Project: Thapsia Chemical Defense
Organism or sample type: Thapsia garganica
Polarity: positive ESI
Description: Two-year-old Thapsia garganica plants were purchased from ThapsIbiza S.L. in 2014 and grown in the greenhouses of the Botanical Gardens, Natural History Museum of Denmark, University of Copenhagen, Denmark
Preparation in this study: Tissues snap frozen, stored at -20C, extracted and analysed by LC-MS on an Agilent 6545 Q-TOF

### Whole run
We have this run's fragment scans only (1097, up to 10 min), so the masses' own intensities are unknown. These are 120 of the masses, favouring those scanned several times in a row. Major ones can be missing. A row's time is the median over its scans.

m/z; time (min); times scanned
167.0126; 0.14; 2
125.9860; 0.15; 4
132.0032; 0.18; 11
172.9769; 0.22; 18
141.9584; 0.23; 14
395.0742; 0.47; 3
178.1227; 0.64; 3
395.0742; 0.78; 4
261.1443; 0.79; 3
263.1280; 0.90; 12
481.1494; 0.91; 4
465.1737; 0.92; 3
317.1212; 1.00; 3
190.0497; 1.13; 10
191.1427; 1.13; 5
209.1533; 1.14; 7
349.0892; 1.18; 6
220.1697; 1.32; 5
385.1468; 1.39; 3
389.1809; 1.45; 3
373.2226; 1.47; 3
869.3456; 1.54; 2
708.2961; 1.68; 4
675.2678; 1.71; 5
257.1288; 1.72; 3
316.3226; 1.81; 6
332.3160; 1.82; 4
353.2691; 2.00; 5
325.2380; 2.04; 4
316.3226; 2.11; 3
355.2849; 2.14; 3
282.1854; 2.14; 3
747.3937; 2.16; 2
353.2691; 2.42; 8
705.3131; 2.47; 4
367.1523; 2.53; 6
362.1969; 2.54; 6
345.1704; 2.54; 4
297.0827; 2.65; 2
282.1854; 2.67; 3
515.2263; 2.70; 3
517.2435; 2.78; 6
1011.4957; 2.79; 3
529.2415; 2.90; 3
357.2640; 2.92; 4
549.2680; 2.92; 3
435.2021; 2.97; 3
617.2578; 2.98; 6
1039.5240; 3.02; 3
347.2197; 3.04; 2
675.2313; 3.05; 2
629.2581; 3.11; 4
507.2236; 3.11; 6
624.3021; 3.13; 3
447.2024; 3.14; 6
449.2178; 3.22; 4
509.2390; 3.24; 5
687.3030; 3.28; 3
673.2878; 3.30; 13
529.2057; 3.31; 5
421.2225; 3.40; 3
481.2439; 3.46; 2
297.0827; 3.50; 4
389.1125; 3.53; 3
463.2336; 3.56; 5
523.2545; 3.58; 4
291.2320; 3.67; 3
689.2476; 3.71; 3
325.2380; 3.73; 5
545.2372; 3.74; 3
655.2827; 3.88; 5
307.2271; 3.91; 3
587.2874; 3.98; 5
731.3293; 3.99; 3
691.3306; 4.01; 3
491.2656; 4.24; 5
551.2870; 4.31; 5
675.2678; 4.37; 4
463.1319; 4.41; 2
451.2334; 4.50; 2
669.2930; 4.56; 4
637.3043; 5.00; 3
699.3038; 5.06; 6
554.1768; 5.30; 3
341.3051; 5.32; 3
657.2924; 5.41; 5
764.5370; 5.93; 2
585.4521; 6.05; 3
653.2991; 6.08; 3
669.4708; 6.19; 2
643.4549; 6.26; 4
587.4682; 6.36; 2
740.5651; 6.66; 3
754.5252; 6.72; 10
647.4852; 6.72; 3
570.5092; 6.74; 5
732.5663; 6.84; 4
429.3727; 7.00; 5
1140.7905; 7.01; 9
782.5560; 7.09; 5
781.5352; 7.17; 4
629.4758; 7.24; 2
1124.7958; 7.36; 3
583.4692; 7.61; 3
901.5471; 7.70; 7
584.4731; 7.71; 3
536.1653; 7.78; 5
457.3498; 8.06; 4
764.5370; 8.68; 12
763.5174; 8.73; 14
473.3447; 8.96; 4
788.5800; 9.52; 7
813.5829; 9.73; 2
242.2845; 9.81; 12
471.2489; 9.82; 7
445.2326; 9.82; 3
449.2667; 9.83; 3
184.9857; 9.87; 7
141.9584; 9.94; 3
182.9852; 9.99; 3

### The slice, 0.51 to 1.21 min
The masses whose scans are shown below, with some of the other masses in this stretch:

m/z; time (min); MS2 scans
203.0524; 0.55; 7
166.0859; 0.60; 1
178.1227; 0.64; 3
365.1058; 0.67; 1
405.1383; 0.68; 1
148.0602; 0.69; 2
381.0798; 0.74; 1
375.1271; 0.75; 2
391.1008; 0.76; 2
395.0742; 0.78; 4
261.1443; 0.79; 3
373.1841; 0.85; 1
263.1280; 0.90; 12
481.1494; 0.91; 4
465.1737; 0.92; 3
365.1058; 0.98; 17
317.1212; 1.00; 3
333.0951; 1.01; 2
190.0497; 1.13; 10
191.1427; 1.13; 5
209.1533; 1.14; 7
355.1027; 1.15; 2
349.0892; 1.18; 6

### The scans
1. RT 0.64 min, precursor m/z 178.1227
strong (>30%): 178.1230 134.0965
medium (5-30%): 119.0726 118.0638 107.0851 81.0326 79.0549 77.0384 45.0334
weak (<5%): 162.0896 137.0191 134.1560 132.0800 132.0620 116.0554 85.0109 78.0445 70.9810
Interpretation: Ion C11H16NO+, likely [M+H]+ of C11H15NO; structure open. Confidence 0.89.
Peak formulas, by exact mass:
  178.1230 precursor
  134.0965 C9H12N+ loss of C2H4O
  119.0726 C8H9N+•
  118.0638 C8H8N+ loss of C3H8O
  107.0851 C8H11+ loss of C3H5NO
  81.0326 C5H5O+ loss of C6H11N
  79.0549 C6H7+ loss of C5H9NO
  77.0384 C6H5+
  45.0334 C2H5O+

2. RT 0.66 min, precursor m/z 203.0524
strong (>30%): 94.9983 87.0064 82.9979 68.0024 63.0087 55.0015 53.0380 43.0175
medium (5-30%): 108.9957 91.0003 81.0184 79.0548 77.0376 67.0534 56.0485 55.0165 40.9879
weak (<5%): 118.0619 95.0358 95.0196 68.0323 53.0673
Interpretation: Best ion formula, uncertain: C6H12NaO6+. Possibly formed in the source. Confidence 0.81.
Peak formulas, by exact mass:
  87.0064 C3H3O3+
  77.0376 C6H5+
  67.0534 C5H7+
  63.0087 CH3O3+
  53.0380 C4H5+
  43.0175 C2H3O+

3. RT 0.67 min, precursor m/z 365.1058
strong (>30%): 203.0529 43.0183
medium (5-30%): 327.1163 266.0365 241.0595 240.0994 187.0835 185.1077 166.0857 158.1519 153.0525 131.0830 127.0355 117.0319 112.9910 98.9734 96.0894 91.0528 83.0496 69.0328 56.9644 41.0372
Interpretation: Best ion formula, uncertain: C12H22NaO11+. Confidence 0.86.
Peak formulas, by exact mass:
  203.0529 C6H12NaO6+
  153.0525 C6H10NaO3+
  127.0355 C4H8NaO3+
  91.0528 C7H7+
  83.0496 C5H7O+
  69.0328 C4H5O+
  43.0183 C2H3O+

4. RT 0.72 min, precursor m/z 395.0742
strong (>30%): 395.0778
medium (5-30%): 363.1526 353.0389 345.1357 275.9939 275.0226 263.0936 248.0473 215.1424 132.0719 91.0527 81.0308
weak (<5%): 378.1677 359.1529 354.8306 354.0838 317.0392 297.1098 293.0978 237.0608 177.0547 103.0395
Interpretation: Low-mass fragments fit 103.0395 C4H7O3+.

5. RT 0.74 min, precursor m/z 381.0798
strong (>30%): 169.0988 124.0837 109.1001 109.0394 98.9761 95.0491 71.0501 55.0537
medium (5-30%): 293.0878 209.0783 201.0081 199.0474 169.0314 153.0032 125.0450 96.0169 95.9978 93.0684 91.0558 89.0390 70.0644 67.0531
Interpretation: Low-mass fragments fit 89.0390 C7H5+, 71.0501 C4H7O+, 70.0644 C4H8N+, 55.0537 C4H7+.

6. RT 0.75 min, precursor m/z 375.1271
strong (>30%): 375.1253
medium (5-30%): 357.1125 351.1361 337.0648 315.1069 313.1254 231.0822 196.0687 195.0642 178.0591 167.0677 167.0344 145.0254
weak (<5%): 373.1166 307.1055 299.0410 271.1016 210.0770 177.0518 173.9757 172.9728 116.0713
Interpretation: Neutral losses: C2H4O2 to 315.1069, C6H12O6 to 195.0642. Low-mass fragments fit 116.0713 C5H10NO2+.

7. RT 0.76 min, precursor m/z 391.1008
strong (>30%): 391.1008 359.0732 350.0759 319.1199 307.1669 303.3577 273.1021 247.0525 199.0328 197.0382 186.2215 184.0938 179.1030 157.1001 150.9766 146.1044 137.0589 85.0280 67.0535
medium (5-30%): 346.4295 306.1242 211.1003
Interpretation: Neutral losses: CH4O to 359.0732. Low-mass fragments fit 85.0280 C4H5O2+, 67.0535 C5H7+.

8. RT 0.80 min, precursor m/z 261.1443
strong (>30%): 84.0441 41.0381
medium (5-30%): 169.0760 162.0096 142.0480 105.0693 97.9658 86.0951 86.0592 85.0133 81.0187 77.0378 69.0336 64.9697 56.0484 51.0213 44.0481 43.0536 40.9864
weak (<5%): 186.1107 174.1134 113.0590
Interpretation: Best ion formula, uncertain: C11H21N2O5+. Confidence 0.59. Likely class: Carboxylic acids and derivatives.
Peak formulas, by exact mass:
  105.0693 C8H9+
  86.0951 C5H12N+
  86.0592 C4H8NO+
  84.0441 C4H6NO+
  77.0378 C6H5+
  69.0336 C4H5O+
  56.0484 C3H6N+
  43.0536 C3H7+
  41.0381 C3H5+

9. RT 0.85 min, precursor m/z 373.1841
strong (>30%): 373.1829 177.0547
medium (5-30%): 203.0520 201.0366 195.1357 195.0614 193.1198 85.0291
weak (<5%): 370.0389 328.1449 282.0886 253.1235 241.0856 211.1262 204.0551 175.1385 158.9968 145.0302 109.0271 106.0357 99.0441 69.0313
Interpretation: Ion C16H30NaO8+, likely [M+Na]+ of C16H30O8; structure open. This scan alone may not settle the call. Confidence 0.85.
Peak formulas, by exact mass:
  373.1829 precursor
  203.0520 C6H12NaO6+
  201.0366 C6H10NaO6+
  195.1357 C10H20NaO2+
  195.0614 C8H12NaO4+
  193.1198 C10H18NaO2+
  177.0547 C10H9O3+
  109.0271 C6H5O2+
  99.0441 C5H7O2+
  85.0291 C4H5O2+
  69.0313 C2H6NaO+

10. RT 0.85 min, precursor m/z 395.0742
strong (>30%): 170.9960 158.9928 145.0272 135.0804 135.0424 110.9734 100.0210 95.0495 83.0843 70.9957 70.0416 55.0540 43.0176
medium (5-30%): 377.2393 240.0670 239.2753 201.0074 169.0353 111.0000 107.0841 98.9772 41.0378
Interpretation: Low-mass fragments fit 95.0495 C6H7O+, 83.0843 C6H11+, 55.0540 C4H7+, 43.0176 C2H3O+, 41.0378 C3H5+.

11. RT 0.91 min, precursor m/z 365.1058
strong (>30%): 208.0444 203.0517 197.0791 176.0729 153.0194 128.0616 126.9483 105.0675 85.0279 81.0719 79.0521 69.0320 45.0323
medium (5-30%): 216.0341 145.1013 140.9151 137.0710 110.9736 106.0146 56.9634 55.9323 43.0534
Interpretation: Ion C12H22NaO11+, likely [M+Na]+ of C12H22O11; structure open. Confidence 0.72.
Peak formulas, by exact mass:
  203.0517 C6H12NaO6+
  145.1013 C11H13+
  128.0616 C10H8+•
  85.0279 C4H5O2+
  69.0320 C2H6NaO+
  45.0323 C2H5O+
  43.0534 C3H7+

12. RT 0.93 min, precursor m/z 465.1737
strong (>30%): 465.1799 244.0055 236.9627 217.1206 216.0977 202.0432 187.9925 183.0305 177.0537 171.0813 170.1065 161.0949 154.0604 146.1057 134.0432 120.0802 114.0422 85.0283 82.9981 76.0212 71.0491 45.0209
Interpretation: Low-mass fragments fit 120.0802 C8H10N+, 85.0283 C4H5O2+.

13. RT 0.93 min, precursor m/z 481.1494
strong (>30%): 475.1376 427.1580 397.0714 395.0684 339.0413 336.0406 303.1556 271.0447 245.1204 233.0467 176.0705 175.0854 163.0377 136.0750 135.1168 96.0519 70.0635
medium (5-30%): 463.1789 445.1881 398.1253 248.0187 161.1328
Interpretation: Low-mass fragments fit 161.1328 C12H17+, 135.1168 C10H15+.

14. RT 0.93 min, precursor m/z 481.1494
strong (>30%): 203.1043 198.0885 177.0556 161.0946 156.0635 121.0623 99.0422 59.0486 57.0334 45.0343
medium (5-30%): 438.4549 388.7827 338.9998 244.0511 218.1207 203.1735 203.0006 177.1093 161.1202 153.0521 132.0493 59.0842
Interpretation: Low-mass fragments fit 59.0842 C4H11+, 59.0486 C3H7O+, 57.0334 C3H5O+, 45.0343 C2H5O+.

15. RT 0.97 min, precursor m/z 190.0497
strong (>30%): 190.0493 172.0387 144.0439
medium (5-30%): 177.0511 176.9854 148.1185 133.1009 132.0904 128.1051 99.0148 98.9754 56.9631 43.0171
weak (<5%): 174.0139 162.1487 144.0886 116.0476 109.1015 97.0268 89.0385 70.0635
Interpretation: [M+H]+ of C10H7NO3, probably Kynurenic acid, O=C(O)c1cc(=O)c2ccccc2[nH]1. This scan alone may not settle the call. Confidence 0.81.
Peak formulas, by exact mass:
  190.0493 precursor
  172.0387 C10H6NO2+ loss of H2O
  144.0439 C9H6NO+ loss of CH2O2
  43.0171 C2H3O+
Structure candidates for C10H7NO3 [M+H]+, most likely first:
  Kynurenic acid, O=C(O)c1cc(=O)c2ccccc2[nH]1 0.81
  none of these 0.19

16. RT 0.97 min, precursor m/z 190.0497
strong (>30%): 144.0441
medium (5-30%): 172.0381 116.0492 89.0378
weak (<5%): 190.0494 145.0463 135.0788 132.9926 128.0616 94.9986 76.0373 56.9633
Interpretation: [M+H]+ of C10H7NO3, probably Kynurenic acid, O=C(O)c1cc(=O)c2ccccc2[nH]1. Confidence 0.75.
Peak formulas, by exact mass:
  190.0494 precursor
  172.0381 C10H6NO2+ loss of H2O
  144.0441 C9H6NO+ loss of CH2O2
  116.0492 C8H6N+ loss of C2H2O3
  89.0378 C7H5+
Structure candidates for C10H7NO3 [M+H]+, most likely first:
  Kynurenic acid, O=C(O)c1cc(=O)c2ccccc2[nH]1 0.75
  8-hydroxy-2-quinolinecarboxylic acid, O=C(O)c1ccc2cccc(O)c2n1 0.04
  none of these 0.21

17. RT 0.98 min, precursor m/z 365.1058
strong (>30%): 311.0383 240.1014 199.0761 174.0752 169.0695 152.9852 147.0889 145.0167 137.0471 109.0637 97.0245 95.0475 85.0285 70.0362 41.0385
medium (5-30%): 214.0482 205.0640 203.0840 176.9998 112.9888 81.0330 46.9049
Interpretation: Best ion formula, uncertain: C12H22NaO11+. This scan alone may not settle the call. Some main peaks are unassigned, so the spectrum may be mixed.

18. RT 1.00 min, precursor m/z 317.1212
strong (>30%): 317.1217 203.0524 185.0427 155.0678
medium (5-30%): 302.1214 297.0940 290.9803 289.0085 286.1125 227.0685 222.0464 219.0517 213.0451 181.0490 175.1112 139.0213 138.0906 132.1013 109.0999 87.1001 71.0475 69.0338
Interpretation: Best ion formula, uncertain: C12H22NaO8+. Confidence 0.57.
Peak formulas, by exact mass:
  317.1217 precursor
  203.0524 C6H12NaO6+
  185.0427 C6H10NaO5+
  181.0490 C9H9O4+
  155.0678 C6H12NaO3+
  109.0999 C8H13+
  69.0338 C4H5O+

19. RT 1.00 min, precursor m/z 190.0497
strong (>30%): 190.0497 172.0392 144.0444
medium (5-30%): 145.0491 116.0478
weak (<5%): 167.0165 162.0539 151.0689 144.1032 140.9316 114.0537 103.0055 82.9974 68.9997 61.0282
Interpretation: [M+H]+ of C10H7NO3, probably Kynurenic acid, O=C(O)c1cc(=O)c2ccccc2[nH]1. Confidence 0.77.
Peak formulas, by exact mass:
  190.0497 precursor
  172.0392 C10H6NO2+ loss of H2O
  144.0444 C9H6NO+ loss of CH2O2
Structure candidates for C10H7NO3 [M+H]+, most likely first:
  Kynurenic acid, O=C(O)c1cc(=O)c2ccccc2[nH]1 0.77
  8-hydroxy-2-quinolinecarboxylic acid, O=C(O)c1ccc2cccc(O)c2n1 0.04
  none of these 0.19

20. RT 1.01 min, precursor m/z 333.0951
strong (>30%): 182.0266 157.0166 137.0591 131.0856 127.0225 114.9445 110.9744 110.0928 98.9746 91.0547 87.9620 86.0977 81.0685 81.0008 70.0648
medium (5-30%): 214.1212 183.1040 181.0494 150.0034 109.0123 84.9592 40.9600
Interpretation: Low-mass fragments fit 131.0856 C10H11+, 91.0547 C7H7+, 70.0648 C4H8N+.

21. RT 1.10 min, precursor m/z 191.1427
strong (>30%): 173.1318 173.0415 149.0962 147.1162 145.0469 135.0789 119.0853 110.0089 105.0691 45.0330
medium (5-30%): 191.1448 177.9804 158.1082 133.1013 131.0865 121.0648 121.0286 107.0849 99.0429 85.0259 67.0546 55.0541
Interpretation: Ion C13H19O+, likely [M+H]+ of C13H18O; structure open. Confidence 0.79.
Peak formulas, by exact mass:
  173.1318 C13H17+ loss of H2O
  158.1082 C12H14+•
  149.0962 C10H13O+ loss of C3H6
  147.1162 C11H15+ loss of C2H4O
  135.0789 C9H11O+ loss of C4H8
  133.1013 C10H13+ loss of C3H6O
  121.0648 C8H9O+ loss of C5H10
  119.0853 C9H11+ loss of C4H8O
  107.0849 C8H11+ loss of C5H8O
  105.0691 C8H9+ loss of C5H10O
  67.0546 C5H7+
  55.0541 C4H7+
  45.0330 C2H5O+
Structure candidates for C13H18O [M+H]+, most likely first:
  4-[(E)-but-2-enylidene]-3,5,5-trimethylcyclohex-2-en-1-one, CC=CC=C1C(C)=CC(=O)CC1(C)C 0.33
  4,4,7-trimethyl-3,6,7,8-tetrahydronaphthalen-2-one, CC1CC=C2C(=CC(=O)CC2(C)C)C1 0.06
  none of these 0.61

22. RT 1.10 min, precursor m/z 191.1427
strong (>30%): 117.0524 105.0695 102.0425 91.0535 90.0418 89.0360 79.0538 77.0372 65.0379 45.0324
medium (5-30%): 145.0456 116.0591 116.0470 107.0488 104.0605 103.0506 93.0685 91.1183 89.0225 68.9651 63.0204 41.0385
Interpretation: Ion C13H19O+, likely [M+H]+ of C13H18O; structure open. Confidence 0.84.
Peak formulas, by exact mass:
  107.0488 C7H7O+ loss of C6H12
  105.0695 C8H9+ loss of C5H10O
  93.0685 C7H9+ loss of C6H10O
  91.0535 C7H7+
  79.0538 C6H7+
  77.0372 C6H5+
  65.0379 C5H5+
  45.0324 C2H5O+
  41.0385 C3H5+

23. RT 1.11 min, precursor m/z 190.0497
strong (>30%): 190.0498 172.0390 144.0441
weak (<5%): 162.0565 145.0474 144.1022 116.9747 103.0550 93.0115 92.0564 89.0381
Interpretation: [M+H]+ of C10H7NO3, probably Kynurenic acid, O=C(O)c1cc(=O)c2ccccc2[nH]1. Confidence 0.78.
Peak formulas, by exact mass:
  190.0498 precursor
  172.0390 C10H6NO2+ loss of H2O
  144.0441 C9H6NO+ loss of CH2O2
Structure candidates for C10H7NO3 [M+H]+, most likely first:
  Kynurenic acid, O=C(O)c1cc(=O)c2ccccc2[nH]1 0.78
  8-hydroxy-2-quinolinecarboxylic acid, O=C(O)c1ccc2cccc(O)c2n1 0.04
  none of these 0.18

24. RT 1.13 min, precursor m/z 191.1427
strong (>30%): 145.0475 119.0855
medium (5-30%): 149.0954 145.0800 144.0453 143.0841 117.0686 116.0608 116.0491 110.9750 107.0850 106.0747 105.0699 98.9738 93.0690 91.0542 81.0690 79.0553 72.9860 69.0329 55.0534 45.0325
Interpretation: Best ion formula, uncertain: C13H19O+. Some main peaks are unassigned, so the spectrum may be mixed.

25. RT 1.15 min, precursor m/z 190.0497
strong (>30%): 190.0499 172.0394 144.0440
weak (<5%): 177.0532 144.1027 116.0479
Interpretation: [M+H]+ of C10H7NO3, probably Kynurenic acid, O=C(O)c1cc(=O)c2ccccc2[nH]1. Confidence 0.78.
Peak formulas, by exact mass:
  190.0499 precursor
  172.0394 C10H6NO2+ loss of H2O
  144.0440 C9H6NO+ loss of CH2O2
Structure candidates for C10H7NO3 [M+H]+, most likely first:
  Kynurenic acid, O=C(O)c1cc(=O)c2ccccc2[nH]1 0.78
  8-hydroxy-2-quinolinecarboxylic acid, O=C(O)c1ccc2cccc(O)c2n1 0.04
  none of these 0.18

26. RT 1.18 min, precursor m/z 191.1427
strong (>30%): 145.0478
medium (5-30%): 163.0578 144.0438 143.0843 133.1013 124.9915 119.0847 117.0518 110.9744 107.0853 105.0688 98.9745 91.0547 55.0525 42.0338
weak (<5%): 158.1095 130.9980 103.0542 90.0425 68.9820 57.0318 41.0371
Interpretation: Best ion formula, uncertain: C13H19O+. Some main peaks are unassigned, so the spectrum may be mixed.

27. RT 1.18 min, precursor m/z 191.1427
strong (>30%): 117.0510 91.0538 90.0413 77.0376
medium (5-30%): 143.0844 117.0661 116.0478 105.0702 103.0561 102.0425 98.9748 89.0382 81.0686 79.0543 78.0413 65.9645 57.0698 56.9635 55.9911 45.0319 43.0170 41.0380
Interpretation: Best ion formula, uncertain: C13H19O+. Some main peaks are unassigned, so the spectrum may be mixed.

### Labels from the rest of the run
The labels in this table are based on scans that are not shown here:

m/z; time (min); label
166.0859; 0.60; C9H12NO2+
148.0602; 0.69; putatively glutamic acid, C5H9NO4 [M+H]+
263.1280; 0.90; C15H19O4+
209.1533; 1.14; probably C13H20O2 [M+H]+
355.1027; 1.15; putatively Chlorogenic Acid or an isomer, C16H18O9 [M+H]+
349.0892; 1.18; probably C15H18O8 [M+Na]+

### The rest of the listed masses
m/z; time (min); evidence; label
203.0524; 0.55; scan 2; tentatively C6H12NaO6+
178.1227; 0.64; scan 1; probably C11H15NO [M+H]+
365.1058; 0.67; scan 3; tentatively C12H22NaO11+
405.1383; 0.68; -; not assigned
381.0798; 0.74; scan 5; not assigned
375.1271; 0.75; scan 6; not assigned
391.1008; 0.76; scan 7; not assigned
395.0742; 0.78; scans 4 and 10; not assigned
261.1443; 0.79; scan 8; tentatively C11H21N2O5+
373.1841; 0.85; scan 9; probably C16H30O8 [M+Na]+
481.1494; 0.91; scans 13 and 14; not assigned
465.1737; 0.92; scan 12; not assigned
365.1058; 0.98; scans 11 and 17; probably C12H22O11 [M+Na]+
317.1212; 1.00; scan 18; tentatively C12H22NaO8+
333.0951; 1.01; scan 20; not assigned
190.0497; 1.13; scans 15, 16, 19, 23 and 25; likely Kynurenic acid, C10H7NO3 [M+H]+
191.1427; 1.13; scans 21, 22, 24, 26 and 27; probably C13H18O [M+H]+